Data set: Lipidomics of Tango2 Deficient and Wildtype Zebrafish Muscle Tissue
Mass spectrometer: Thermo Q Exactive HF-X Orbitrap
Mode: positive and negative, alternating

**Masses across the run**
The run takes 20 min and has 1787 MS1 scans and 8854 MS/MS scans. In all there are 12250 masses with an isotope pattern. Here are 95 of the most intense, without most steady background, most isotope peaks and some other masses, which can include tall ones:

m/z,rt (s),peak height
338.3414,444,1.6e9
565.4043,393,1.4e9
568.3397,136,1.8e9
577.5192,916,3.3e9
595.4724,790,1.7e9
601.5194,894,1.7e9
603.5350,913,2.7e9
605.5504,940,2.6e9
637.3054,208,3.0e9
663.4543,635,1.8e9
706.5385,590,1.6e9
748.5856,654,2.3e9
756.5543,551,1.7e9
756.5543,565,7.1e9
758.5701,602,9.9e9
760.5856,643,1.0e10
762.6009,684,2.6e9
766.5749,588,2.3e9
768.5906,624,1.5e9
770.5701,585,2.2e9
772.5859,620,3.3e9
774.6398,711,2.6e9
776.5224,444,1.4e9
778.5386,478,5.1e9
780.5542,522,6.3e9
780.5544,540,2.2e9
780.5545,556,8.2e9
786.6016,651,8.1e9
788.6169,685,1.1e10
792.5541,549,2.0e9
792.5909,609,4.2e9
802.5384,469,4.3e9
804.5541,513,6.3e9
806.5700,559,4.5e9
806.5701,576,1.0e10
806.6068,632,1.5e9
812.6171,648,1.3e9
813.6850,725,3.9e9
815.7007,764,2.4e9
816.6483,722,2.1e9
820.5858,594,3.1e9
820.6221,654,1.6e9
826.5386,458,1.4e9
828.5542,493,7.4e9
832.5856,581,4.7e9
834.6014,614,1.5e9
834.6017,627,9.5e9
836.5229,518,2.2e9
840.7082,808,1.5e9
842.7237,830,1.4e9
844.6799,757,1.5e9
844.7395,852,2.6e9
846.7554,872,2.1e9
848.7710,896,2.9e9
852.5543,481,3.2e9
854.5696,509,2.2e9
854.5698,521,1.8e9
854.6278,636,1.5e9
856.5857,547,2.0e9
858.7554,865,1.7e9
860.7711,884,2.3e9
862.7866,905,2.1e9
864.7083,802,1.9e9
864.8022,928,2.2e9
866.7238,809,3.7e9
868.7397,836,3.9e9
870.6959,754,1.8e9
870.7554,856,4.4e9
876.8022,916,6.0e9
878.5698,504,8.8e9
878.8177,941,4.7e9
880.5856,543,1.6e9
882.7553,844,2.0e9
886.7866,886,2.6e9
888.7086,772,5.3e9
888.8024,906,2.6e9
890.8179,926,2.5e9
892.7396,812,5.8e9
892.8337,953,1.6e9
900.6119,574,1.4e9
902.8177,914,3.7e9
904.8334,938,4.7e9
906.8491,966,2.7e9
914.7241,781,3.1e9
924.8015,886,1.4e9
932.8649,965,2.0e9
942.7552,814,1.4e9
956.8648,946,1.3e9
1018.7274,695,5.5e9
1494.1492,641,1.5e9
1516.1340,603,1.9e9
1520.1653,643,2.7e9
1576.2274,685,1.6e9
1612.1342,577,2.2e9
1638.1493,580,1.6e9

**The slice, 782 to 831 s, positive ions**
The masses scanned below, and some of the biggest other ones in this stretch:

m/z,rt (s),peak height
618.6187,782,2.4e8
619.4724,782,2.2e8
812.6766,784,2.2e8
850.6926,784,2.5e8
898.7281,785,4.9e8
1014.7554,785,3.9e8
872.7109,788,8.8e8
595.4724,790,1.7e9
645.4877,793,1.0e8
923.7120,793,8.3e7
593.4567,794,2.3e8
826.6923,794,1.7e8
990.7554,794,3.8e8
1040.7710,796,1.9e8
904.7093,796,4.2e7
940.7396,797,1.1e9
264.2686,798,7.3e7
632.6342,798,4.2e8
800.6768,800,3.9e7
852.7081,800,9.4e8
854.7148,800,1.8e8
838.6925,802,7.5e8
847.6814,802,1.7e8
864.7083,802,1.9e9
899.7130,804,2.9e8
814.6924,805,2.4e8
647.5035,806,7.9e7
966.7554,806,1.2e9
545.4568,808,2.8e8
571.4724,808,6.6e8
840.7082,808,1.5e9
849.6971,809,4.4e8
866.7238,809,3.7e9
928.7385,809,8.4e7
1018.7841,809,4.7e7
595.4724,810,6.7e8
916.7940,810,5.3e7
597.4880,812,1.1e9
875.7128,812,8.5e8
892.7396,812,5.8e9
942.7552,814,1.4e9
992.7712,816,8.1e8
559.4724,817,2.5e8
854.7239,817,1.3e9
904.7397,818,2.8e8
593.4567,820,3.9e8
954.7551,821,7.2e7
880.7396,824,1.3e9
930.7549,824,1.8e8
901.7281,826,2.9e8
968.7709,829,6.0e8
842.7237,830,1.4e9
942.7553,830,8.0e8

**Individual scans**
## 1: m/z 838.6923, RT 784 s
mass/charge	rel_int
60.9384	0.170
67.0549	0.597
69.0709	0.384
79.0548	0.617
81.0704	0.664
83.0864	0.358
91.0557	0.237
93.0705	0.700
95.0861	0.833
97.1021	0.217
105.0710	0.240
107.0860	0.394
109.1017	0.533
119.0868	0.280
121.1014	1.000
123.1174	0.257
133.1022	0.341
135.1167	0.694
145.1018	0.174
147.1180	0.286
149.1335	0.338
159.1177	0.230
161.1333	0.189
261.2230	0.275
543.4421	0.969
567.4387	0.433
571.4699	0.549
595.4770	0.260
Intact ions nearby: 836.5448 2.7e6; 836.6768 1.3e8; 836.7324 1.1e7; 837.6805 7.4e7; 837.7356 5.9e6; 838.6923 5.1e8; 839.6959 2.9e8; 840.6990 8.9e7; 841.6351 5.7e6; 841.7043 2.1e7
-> [M+NH4]+ of TG 50:7, C53H88O6 (rule-based lipid annotation). Sum composition; the individual chains are not resolved.
Peak formulas, by exact mass:
67.0549 C5H7+
69.0709 C5H9+
79.0548 C6H7+
81.0704 C6H9+
83.0864 C6H11+
93.0705 C7H9+
95.0861 C7H11+
97.1021 C7H13+
105.0710 C8H9+
107.0860 C8H11+
109.1017 C8H13+
119.0868 C9H11+
121.1014 C9H13+
123.1174 C9H15+
133.1022 C10H13+
135.1167 C10H15+
145.1018 C11H13+
147.1180 C11H15+
149.1335 C11H17+
159.1177 C12H15+
161.1333 C12H17+
261.2230 C18H29O+
543.4421 C35H59O4+
595.4770 C39H63O4+

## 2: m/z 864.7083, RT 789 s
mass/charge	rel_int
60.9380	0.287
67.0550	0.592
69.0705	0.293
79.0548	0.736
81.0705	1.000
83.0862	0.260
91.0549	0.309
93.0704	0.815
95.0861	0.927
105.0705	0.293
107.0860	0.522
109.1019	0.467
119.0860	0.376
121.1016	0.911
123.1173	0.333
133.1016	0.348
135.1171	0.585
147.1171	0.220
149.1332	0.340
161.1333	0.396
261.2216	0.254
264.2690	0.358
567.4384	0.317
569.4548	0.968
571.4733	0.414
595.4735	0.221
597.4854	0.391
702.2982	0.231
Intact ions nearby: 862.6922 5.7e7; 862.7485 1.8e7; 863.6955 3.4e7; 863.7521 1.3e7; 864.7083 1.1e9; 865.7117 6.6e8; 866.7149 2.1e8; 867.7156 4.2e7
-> Ion formula C55H94NO6+; adduct and structure open. Confidence 0.98. Class: Glycerolipids.
Peak formulas, by exact mass:
67.0550 C5H7+
69.0705 C5H9+
79.0548 C6H7+
81.0705 C6H9+
83.0862 C6H11+
91.0549 C7H7+
93.0704 C7H9+
95.0861 C7H11+
105.0705 C8H9+
107.0860 C8H11+
109.1019 C8H13+
119.0860 C9H11+
121.1016 C9H13+
123.1173 C9H15+
133.1016 C10H13+
135.1171 C10H15+
147.1171 C11H15+
149.1332 C11H17+
161.1333 C12H17+
261.2216 C18H29O+
264.2690 C18H34N+
571.4733 C37H63O4+
595.4735 C39H63O4+

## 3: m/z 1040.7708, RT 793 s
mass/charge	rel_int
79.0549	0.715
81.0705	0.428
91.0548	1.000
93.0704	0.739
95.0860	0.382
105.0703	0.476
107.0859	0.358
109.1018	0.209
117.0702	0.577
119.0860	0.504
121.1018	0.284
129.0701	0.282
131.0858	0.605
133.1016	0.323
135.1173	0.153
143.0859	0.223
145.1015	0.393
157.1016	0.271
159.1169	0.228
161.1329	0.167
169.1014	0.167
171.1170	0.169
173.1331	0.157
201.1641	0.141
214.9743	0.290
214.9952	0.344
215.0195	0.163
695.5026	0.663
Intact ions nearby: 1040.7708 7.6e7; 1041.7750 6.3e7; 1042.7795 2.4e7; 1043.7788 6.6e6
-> Ion formula probably C69H102NO6+.
Peak formulas, by exact mass:
79.0549 C6H7+
81.0705 C6H9+
91.0548 C7H7+
93.0704 C7H9+
95.0860 C7H11+
105.0703 C8H9+
107.0859 C8H11+
109.1018 C8H13+
117.0702 C9H9+
119.0860 C9H11+
121.1018 C9H13+
129.0701 C10H9+
131.0858 C10H11+
133.1016 C10H13+
135.1173 C10H15+
143.0859 C11H11+
145.1015 C11H13+
157.1016 C12H13+
159.1169 C12H15+
161.1329 C12H17+
169.1014 C13H13+
171.1170 C13H15+
173.1331 C13H17+
201.1641 C15H21+

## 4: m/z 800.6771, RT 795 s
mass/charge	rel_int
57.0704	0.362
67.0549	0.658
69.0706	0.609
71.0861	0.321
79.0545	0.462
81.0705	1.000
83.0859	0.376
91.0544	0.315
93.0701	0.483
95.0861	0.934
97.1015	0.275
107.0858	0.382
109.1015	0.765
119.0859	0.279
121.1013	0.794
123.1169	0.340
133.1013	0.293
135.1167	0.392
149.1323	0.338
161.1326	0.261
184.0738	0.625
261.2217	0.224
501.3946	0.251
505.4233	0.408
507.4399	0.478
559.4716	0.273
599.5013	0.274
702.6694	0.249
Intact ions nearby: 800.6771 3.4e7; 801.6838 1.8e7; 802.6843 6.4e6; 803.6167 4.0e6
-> Low-mass fragments fit 133.1013 C10H13+, 123.1169 C9H15+, 121.1013 C9H13+, 119.0859 C9H11+, 109.1015 C8H13+, 107.0858 C8H11+, 97.1015 C7H13+, 95.0861 C7H11+, 93.0701 C7H9+, 91.0544 C7H7+, 83.0859 C6H11+, 81.0705 C6H9+, 79.0545 C6H7+, 71.0861 C5H11+, 69.0706 C5H9+, 67.0549 C5H7+, 57.0704 C4H9+. Commonly read as 91.0544 (benzyl or tropylium), though other structures fit. No confident formula. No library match. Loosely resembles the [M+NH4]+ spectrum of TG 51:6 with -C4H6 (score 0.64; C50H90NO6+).

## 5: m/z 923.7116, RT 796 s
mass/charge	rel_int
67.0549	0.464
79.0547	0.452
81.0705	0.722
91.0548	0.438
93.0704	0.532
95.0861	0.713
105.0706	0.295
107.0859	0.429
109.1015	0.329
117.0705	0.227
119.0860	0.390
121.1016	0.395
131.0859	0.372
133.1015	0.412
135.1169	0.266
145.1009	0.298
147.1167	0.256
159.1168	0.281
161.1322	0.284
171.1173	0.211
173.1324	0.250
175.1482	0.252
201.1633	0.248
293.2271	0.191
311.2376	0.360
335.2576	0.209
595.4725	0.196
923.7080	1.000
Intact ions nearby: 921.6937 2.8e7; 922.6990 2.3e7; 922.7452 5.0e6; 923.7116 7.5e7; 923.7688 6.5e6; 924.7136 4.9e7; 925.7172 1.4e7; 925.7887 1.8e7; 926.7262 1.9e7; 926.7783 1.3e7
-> Low-mass fragments fit 171.1173 C13H15+, 135.1169 C10H15+, 133.1015 C10H13+, 131.0859 C10H11+, 121.1016 C9H13+, 119.0860 C9H11+, 117.0705 C9H9+, 109.1015 C8H13+, 107.0859 C8H11+, 105.0706 C8H9+, 95.0861 C7H11+, 93.0704 C7H9+, 91.0548 C7H7+, 81.0705 C6H9+, 79.0547 C6H7+, 67.0549 C5H7+. Commonly read as 91.0548 (benzyl or tropylium), though other structures fit. No confident formula. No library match.

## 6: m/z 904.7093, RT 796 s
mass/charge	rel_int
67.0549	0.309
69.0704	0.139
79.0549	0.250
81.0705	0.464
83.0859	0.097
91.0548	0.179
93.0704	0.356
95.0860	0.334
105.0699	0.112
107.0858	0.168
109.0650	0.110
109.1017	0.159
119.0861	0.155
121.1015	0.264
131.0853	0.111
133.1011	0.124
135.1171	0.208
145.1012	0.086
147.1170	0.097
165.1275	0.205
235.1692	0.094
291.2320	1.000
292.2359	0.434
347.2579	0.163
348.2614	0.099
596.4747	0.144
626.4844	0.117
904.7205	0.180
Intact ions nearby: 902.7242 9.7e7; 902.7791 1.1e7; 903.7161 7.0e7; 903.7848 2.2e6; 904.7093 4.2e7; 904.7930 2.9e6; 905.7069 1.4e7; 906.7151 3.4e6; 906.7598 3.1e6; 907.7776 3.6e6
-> Low-mass fragments fit 147.1170 C11H15+, 135.1171 C10H15+, 121.1015 C9H13+, 119.0861 C9H11+, 109.1017 C8H13+, 109.0650 C7H9O+, 107.0858 C8H11+, 105.0699 C8H9+, 95.0860 C7H11+, 93.0704 C7H9+, 91.0548 C7H7+, 83.0859 C6H11+, 81.0705 C6H9+, 79.0549 C6H7+, 69.0704 C5H9+, 67.0549 C5H7+. Commonly read as 91.0548 (benzyl or tropylium), though other structures fit. No confident formula. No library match.

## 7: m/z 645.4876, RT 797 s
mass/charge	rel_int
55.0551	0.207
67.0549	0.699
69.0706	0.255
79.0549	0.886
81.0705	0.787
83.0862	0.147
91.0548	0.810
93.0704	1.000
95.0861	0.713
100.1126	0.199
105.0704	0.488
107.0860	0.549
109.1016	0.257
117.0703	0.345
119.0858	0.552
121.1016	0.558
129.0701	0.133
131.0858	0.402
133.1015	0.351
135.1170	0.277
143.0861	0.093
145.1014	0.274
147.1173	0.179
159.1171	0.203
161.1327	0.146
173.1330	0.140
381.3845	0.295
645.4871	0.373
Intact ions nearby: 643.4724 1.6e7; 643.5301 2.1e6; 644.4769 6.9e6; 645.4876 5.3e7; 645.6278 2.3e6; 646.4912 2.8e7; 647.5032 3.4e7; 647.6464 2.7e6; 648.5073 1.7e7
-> Low-mass fragments fit 173.1330 C13H17+, 161.1327 C12H17+, 159.1171 C12H15+, 147.1173 C11H15+, 145.1014 C11H13+, 143.0861 C11H11+, 135.1170 C10H15+, 133.1015 C10H13+, 131.0858 C10H11+, 129.0701 C10H9+, 121.1016 C9H13+, 119.0858 C9H11+, 117.0703 C9H9+, 109.1016 C8H13+, 107.0860 C8H11+, 105.0704 C8H9+, 100.1126 C6H14N+, 95.0861 C7H11+, 93.0704 C7H9+, 91.0548 C7H7+, 83.0862 C6H11+, 81.0705 C6H9+, 79.0549 C6H7+, 69.0706 C5H9+, 67.0549 C5H7+, 55.0551 C4H7+. Commonly read as 91.0548 (benzyl or tropylium), though other structures fit. No confident formula. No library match.

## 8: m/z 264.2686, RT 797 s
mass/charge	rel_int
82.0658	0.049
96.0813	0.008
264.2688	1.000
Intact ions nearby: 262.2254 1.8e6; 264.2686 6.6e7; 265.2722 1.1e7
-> Ion formula C18H34N+; adduct and structure open. Confidence 1.00.
Peak formulas, by exact mass:
82.0658 C5H8N+
96.0813 C6H10N+
264.2688 C18H34N+ precursor

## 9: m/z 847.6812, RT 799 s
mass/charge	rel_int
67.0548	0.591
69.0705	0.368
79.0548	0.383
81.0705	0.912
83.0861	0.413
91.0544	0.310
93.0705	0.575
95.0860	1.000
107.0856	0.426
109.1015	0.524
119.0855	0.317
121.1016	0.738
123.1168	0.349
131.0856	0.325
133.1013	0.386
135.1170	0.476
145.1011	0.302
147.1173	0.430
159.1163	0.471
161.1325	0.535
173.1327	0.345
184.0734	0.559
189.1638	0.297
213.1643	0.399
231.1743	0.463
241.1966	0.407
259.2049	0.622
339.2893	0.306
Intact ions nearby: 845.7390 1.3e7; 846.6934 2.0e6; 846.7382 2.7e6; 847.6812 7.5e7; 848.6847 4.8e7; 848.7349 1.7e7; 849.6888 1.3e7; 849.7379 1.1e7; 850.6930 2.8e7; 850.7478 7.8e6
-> Low-mass fragments fit 173.1327 C13H17+, 147.1173 C11H15+, 135.1170 C10H15+, 133.1013 C10H13+, 131.0856 C10H11+, 123.1168 C9H15+, 121.1016 C9H13+, 119.0855 C9H11+, 109.1015 C8H13+, 107.0856 C8H11+, 95.0860 C7H11+, 93.0705 C7H9+, 91.0544 C7H7+, 83.0861 C6H11+, 81.0705 C6H9+, 79.0548 C6H7+, 69.0705 C5H9+, 67.0548 C5H7+. Commonly read as 91.0544 (benzyl or tropylium), though other structures fit. No confident formula. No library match.

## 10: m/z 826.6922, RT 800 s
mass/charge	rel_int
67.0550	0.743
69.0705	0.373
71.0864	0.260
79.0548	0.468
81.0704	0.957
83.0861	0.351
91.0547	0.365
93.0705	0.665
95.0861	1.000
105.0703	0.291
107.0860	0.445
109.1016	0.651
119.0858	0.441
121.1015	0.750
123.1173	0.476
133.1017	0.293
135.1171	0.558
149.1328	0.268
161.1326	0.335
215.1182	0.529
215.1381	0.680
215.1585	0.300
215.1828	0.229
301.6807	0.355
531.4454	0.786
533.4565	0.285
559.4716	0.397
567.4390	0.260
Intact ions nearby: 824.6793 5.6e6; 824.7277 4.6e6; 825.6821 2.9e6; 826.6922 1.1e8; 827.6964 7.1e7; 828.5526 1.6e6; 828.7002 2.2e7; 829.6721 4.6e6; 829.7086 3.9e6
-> Likely formula C52H88O6 ([M+NH4]+, ion C52H92NO6+). Confidence 0.97. Class: Glycerolipids.
Peak formulas, by exact mass:
67.0550 C5H7+
69.0705 C5H9+
71.0864 C5H11+
79.0548 C6H7+
81.0704 C6H9+
83.0861 C6H11+
91.0547 C7H7+
93.0705 C7H9+
95.0861 C7H11+
105.0703 C8H9+
107.0860 C8H11+
109.1016 C8H13+
119.0858 C9H11+
121.1015 C9H13+
123.1173 C9H15+
133.1017 C10H13+
135.1171 C10H15+
149.1328 C11H17+
161.1326 C12H17+

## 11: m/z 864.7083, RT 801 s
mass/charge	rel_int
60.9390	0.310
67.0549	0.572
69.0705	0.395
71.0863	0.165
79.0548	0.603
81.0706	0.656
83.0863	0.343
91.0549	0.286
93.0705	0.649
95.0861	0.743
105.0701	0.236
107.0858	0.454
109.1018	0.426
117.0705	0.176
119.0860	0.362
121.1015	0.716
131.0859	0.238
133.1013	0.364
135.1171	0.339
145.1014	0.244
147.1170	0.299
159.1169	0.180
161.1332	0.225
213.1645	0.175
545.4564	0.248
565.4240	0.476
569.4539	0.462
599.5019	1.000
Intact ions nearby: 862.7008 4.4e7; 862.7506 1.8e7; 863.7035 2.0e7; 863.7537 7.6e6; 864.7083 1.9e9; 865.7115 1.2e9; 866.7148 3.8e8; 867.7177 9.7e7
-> Ion formula C55H94NO6+; adduct and structure open. Confidence 0.98. Class: Glycerolipids.
Peak formulas, by exact mass:
67.0549 C5H7+
69.0705 C5H9+
71.0863 C5H11+
79.0548 C6H7+
81.0706 C6H9+
83.0863 C6H11+
91.0549 C7H7+
93.0705 C7H9+
95.0861 C7H11+
105.0701 C8H9+
107.0858 C8H11+
109.1018 C8H13+
117.0705 C9H9+
119.0860 C9H11+
121.1015 C9H13+
131.0859 C10H11+
133.1013 C10H13+
135.1171 C10H15+
145.1014 C11H13+
147.1170 C11H15+
159.1169 C12H15+
161.1332 C12H17+
213.1645 C16H21+

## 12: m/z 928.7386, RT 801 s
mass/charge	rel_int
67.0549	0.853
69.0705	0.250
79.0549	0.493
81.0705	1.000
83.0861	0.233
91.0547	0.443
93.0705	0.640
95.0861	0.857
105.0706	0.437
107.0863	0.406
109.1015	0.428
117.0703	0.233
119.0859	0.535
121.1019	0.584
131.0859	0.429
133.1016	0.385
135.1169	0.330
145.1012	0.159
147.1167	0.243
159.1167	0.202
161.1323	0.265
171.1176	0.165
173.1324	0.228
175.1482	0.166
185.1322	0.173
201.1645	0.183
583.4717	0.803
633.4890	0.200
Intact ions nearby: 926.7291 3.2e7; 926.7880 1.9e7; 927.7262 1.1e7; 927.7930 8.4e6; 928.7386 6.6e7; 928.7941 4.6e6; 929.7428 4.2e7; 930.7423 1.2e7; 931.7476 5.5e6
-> Likely formula C60H94O6 ([M+NH4]+, ion C60H98NO6+). Confidence 0.95.
Peak formulas, by exact mass:
67.0549 C5H7+
69.0705 C5H9+
79.0549 C6H7+
81.0705 C6H9+
83.0861 C6H11+
91.0547 C7H7+
93.0705 C7H9+
95.0861 C7H11+
105.0706 C8H9+
107.0863 C8H11+
109.1015 C8H13+
117.0703 C9H9+
119.0859 C9H11+
121.1019 C9H13+
131.0859 C10H11+
133.1016 C10H13+
135.1169 C10H15+
145.1012 C11H13+
147.1167 C11H15+
159.1167 C12H15+
161.1323 C12H17+
171.1176 C13H15+
173.1324 C13H17+
175.1482 C13H19+
201.1645 C15H21+
633.4890 C42H65O4+

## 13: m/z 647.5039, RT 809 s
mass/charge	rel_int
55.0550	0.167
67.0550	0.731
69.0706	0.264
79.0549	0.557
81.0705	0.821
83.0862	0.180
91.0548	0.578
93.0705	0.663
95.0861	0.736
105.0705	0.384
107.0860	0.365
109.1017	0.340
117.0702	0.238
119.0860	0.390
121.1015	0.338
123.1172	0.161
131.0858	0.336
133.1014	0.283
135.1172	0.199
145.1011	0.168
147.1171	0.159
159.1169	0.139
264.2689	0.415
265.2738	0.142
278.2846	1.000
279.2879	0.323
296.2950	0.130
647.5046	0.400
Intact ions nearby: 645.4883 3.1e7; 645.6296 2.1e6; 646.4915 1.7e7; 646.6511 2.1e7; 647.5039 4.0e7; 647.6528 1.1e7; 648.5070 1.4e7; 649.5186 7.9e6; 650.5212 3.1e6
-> Ion formula probably C43H67O4+. Confidence 0.88.
Peak formulas, by exact mass:
55.0550 C4H7+
67.0550 C5H7+
69.0706 C5H9+
79.0549 C6H7+
81.0705 C6H9+
83.0862 C6H11+
91.0548 C7H7+
93.0705 C7H9+
95.0861 C7H11+
105.0705 C8H9+
107.0860 C8H11+
109.1017 C8H13+
117.0702 C9H9+
119.0860 C9H11+
121.1015 C9H13+
123.1172 C9H15+
131.0858 C10H11+
133.1014 C10H13+
135.1172 C10H15+
145.1011 C11H13+
147.1171 C11H15+
159.1169 C12H15+
647.5046 C43H67O4+ precursor

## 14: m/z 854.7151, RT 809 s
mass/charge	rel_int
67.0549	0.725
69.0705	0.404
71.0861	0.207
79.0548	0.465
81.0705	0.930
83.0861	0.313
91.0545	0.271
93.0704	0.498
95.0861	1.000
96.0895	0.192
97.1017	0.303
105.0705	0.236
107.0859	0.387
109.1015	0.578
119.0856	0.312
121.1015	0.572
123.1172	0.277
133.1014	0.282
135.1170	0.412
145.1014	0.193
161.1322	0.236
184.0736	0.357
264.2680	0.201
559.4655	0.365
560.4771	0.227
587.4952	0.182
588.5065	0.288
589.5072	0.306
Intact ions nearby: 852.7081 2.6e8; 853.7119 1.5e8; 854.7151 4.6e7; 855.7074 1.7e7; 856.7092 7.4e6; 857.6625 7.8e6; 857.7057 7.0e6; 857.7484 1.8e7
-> Low-mass fragments fit 145.1014 C11H13+, 135.1170 C10H15+, 133.1014 C10H13+, 123.1172 C9H15+, 121.1015 C9H13+, 119.0856 C9H11+, 109.1015 C8H13+, 107.0859 C8H11+, 105.0705 C8H9+, 97.1017 C7H13+, 95.0861 C7H11+, 93.0704 C7H9+, 91.0545 C7H7+, 83.0861 C6H11+, 81.0705 C6H9+, 79.0548 C6H7+, 71.0861 C5H11+, 69.0705 C5H9+, 67.0549 C5H7+. Commonly read as 91.0545 (benzyl or tropylium), though other structures fit. No confident formula. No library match.

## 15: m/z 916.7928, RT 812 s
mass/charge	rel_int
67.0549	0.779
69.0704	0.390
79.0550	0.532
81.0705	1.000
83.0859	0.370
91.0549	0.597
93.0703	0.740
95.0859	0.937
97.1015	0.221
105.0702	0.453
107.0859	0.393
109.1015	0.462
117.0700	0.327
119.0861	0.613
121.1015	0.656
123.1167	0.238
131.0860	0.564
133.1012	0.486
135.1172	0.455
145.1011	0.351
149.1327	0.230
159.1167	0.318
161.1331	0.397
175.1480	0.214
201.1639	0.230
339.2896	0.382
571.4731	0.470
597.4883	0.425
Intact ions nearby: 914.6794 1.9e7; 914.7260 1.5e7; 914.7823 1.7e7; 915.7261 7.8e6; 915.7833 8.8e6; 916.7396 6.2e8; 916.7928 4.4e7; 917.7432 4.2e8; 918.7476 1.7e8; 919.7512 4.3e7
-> Likely formula C57H102O7 ([M+NH4]+, ion C57H106NO7+). Confidence 0.70. The spectrum may be mixed.
Peak formulas, by exact mass:
67.0549 C5H7+
69.0704 C5H9+
79.0550 C6H7+
81.0705 C6H9+
83.0859 C6H11+
91.0549 C7H7+
93.0703 C7H9+
95.0859 C7H11+
97.1015 C7H13+
105.0702 C8H9+
107.0859 C8H11+
109.1015 C8H13+
117.0700 C9H9+
119.0861 C9H11+
121.1015 C9H13+
123.1167 C9H15+
131.0860 C10H11+
133.1012 C10H13+
135.1172 C10H15+
145.1011 C11H13+
149.1327 C11H17+
159.1167 C12H15+
161.1331 C12H17+
175.1480 C13H19+
201.1639 C15H21+
571.4731 C37H63O4+

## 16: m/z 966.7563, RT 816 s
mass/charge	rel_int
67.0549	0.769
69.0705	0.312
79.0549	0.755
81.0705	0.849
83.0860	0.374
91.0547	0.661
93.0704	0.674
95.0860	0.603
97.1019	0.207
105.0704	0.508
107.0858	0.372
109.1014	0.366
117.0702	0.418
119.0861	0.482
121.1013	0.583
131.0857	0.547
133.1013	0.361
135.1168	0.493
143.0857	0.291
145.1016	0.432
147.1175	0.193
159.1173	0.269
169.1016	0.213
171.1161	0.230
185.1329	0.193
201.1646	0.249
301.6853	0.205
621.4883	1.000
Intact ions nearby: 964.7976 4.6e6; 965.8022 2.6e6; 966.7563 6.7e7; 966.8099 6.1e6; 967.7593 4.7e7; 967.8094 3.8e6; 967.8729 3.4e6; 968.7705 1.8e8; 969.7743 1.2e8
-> Likely formula C63H96O6 ([M+NH4]+, ion C63H100NO6+). Confidence 0.99. Class: Glycerolipids.
Peak formulas, by exact mass:
67.0549 C5H7+
69.0705 C5H9+
79.0549 C6H7+
81.0705 C6H9+
83.0860 C6H11+
91.0547 C7H7+
93.0704 C7H9+
95.0860 C7H11+
97.1019 C7H13+
105.0704 C8H9+
107.0858 C8H11+
109.1014 C8H13+
117.0702 C9H9+
119.0861 C9H11+
121.1013 C9H13+
131.0857 C10H11+
133.1013 C10H13+
135.1168 C10H15+
143.0857 C11H11+
145.1016 C11H13+
147.1175 C11H15+
159.1173 C12H15+
169.1016 C13H13+
185.1329 C14H17+
201.1646 C15H21+
621.4883 C41H65O4+

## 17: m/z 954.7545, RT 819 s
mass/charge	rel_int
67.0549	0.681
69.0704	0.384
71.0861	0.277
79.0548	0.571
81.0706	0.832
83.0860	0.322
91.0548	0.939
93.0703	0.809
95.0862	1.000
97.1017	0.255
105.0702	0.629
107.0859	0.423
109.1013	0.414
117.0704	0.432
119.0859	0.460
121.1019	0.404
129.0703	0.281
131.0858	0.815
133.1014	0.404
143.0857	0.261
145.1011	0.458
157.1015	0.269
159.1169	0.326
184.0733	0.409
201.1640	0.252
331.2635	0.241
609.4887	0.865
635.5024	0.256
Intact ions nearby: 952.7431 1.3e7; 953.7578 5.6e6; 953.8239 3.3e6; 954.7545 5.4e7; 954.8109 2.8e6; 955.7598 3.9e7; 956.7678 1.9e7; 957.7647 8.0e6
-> Level 3: C62H96O6 | [M+NH4]+ | TG 59:12 or isomer. Sum composition; the individual chains are not resolved.
Peak formulas, by exact mass:
91.0548 C7H7+
93.0703 C7H9+
95.0862 C7H11+
97.1017 C7H13+
105.0702 C8H9+
107.0859 C8H11+
109.1013 C8H13+
117.0704 C9H9+
119.0859 C9H11+
121.1019 C9H13+
129.0703 C10H9+
131.0858 C10H11+
133.1014 C10H13+
143.0857 C11H11+
145.1011 C11H13+
157.1015 C12H13+
159.1169 C12H15+
201.1640 C15H21+
609.4887 C40H65O4+

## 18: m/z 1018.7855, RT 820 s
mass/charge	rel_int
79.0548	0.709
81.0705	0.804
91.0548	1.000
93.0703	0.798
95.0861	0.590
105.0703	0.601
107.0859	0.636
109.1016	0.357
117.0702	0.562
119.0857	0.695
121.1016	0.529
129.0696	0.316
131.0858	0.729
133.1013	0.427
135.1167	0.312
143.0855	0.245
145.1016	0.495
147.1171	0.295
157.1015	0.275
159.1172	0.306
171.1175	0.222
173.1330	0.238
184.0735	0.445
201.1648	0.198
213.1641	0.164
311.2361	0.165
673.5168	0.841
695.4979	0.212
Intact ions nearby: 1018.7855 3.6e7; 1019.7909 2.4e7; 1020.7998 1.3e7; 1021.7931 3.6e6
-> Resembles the [M+NH4]+ spectrum of TG 62:15 (m/z 990.7545); the precursor differs by +C2H4. 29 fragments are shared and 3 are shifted. So [M+NH4]+ of C67H100O6. Suggests C2H4 more (chain two carbons longer, or two methyls). The link is tentative.
Peak formulas, by exact mass:
91.0548 C7H7+
93.0703 C7H9+
95.0861 C7H11+
105.0703 C8H9+
107.0859 C8H11+
109.1016 C8H13+
117.0702 C9H9+
119.0857 C9H11+
121.1016 C9H13+
129.0696 C10H9+
131.0858 C10H11+
133.1013 C10H13+
135.1167 C10H15+
143.0855 C11H11+
145.1016 C11H13+
147.1171 C11H15+
157.1015 C12H13+
159.1172 C12H15+
171.1175 C13H15+
173.1330 C13H17+
201.1648 C15H21+
213.1641 C16H21+

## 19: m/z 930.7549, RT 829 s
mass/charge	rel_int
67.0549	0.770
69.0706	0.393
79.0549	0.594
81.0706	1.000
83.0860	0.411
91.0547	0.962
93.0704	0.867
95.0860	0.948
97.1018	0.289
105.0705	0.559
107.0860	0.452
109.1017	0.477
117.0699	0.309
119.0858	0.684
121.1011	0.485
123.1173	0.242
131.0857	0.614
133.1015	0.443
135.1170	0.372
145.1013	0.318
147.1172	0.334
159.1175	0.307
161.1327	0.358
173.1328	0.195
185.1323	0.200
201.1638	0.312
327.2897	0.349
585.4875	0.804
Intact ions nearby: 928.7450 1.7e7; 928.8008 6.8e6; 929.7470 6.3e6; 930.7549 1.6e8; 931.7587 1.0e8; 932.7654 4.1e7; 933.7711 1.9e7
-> Ion formula probably C60H100NO6+.
Peak formulas, by exact mass:
67.0549 C5H7+
69.0706 C5H9+
79.0549 C6H7+
81.0706 C6H9+
83.0860 C6H11+
91.0547 C7H7+
93.0704 C7H9+
95.0860 C7H11+
97.1018 C7H13+
105.0705 C8H9+
107.0860 C8H11+
109.1017 C8H13+
117.0699 C9H9+
119.0858 C9H11+
121.1011 C9H13+
123.1173 C9H15+
131.0857 C10H11+
133.1015 C10H13+
135.1170 C10H15+
145.1013 C11H13+
147.1172 C11H15+
159.1175 C12H15+
161.1327 C12H17+
173.1328 C13H17+
201.1638 C15H21+
327.2897 C20H39O3+

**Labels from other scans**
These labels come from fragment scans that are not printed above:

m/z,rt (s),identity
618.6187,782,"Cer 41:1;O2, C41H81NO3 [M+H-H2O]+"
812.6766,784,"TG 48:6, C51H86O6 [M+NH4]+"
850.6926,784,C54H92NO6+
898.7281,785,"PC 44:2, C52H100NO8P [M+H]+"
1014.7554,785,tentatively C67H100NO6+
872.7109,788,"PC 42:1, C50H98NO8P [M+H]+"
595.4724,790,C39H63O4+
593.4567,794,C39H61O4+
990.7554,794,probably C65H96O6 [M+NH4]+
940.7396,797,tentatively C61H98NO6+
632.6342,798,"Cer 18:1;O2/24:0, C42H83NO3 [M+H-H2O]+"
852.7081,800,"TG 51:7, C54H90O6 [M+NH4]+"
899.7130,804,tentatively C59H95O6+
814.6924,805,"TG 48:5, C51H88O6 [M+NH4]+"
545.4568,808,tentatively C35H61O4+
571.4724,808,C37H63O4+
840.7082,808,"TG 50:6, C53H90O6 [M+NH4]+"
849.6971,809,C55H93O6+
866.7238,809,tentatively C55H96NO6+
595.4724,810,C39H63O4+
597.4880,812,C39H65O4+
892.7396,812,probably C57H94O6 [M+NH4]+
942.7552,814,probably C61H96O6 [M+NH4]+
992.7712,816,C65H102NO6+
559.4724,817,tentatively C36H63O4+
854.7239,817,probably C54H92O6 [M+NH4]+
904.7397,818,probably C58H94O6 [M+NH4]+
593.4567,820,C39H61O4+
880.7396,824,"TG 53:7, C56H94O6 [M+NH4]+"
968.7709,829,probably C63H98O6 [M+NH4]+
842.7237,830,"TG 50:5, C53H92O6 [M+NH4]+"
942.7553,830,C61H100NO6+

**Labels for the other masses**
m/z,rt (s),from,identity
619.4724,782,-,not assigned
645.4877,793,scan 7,not assigned
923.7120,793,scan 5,not assigned
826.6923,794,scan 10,probably C52H88O6 [M+NH4]+
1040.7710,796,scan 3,tentatively C69H102NO6+
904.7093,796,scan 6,not assigned
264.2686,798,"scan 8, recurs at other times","C18H34N+ (perhaps background, or a peak's tail)"
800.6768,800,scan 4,not assigned
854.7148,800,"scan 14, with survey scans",probably an isotope peak of 852.7081
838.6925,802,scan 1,"TG 50:7, C53H88O6 [M+NH4]+"
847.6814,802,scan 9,not assigned
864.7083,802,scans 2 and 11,C55H94NO6+
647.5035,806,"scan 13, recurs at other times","tentatively C43H67O4+ (perhaps background, or a peak's tail)"
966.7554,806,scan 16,probably C63H96O6 [M+NH4]+
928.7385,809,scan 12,probably C60H94O6 [M+NH4]+
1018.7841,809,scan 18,probably C67H100O6 [M+NH4]+
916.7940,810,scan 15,probably C57H102O7 [M+NH4]+ (the spectrum may be mixed)
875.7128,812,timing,probably [M+H]+ of the molecule that gives 892.7396 (C57H94O6)
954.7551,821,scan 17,"tentatively TG 59:12 or an isomer, C62H96O6 [M+NH4]+"
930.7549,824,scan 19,tentatively C60H100NO6+
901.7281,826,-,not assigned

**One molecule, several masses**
- At 812 s, 2 masses probably come from one molecule, C57H94O6: 892.7396 [M+NH4]+ and 875.7128 [M+H]+.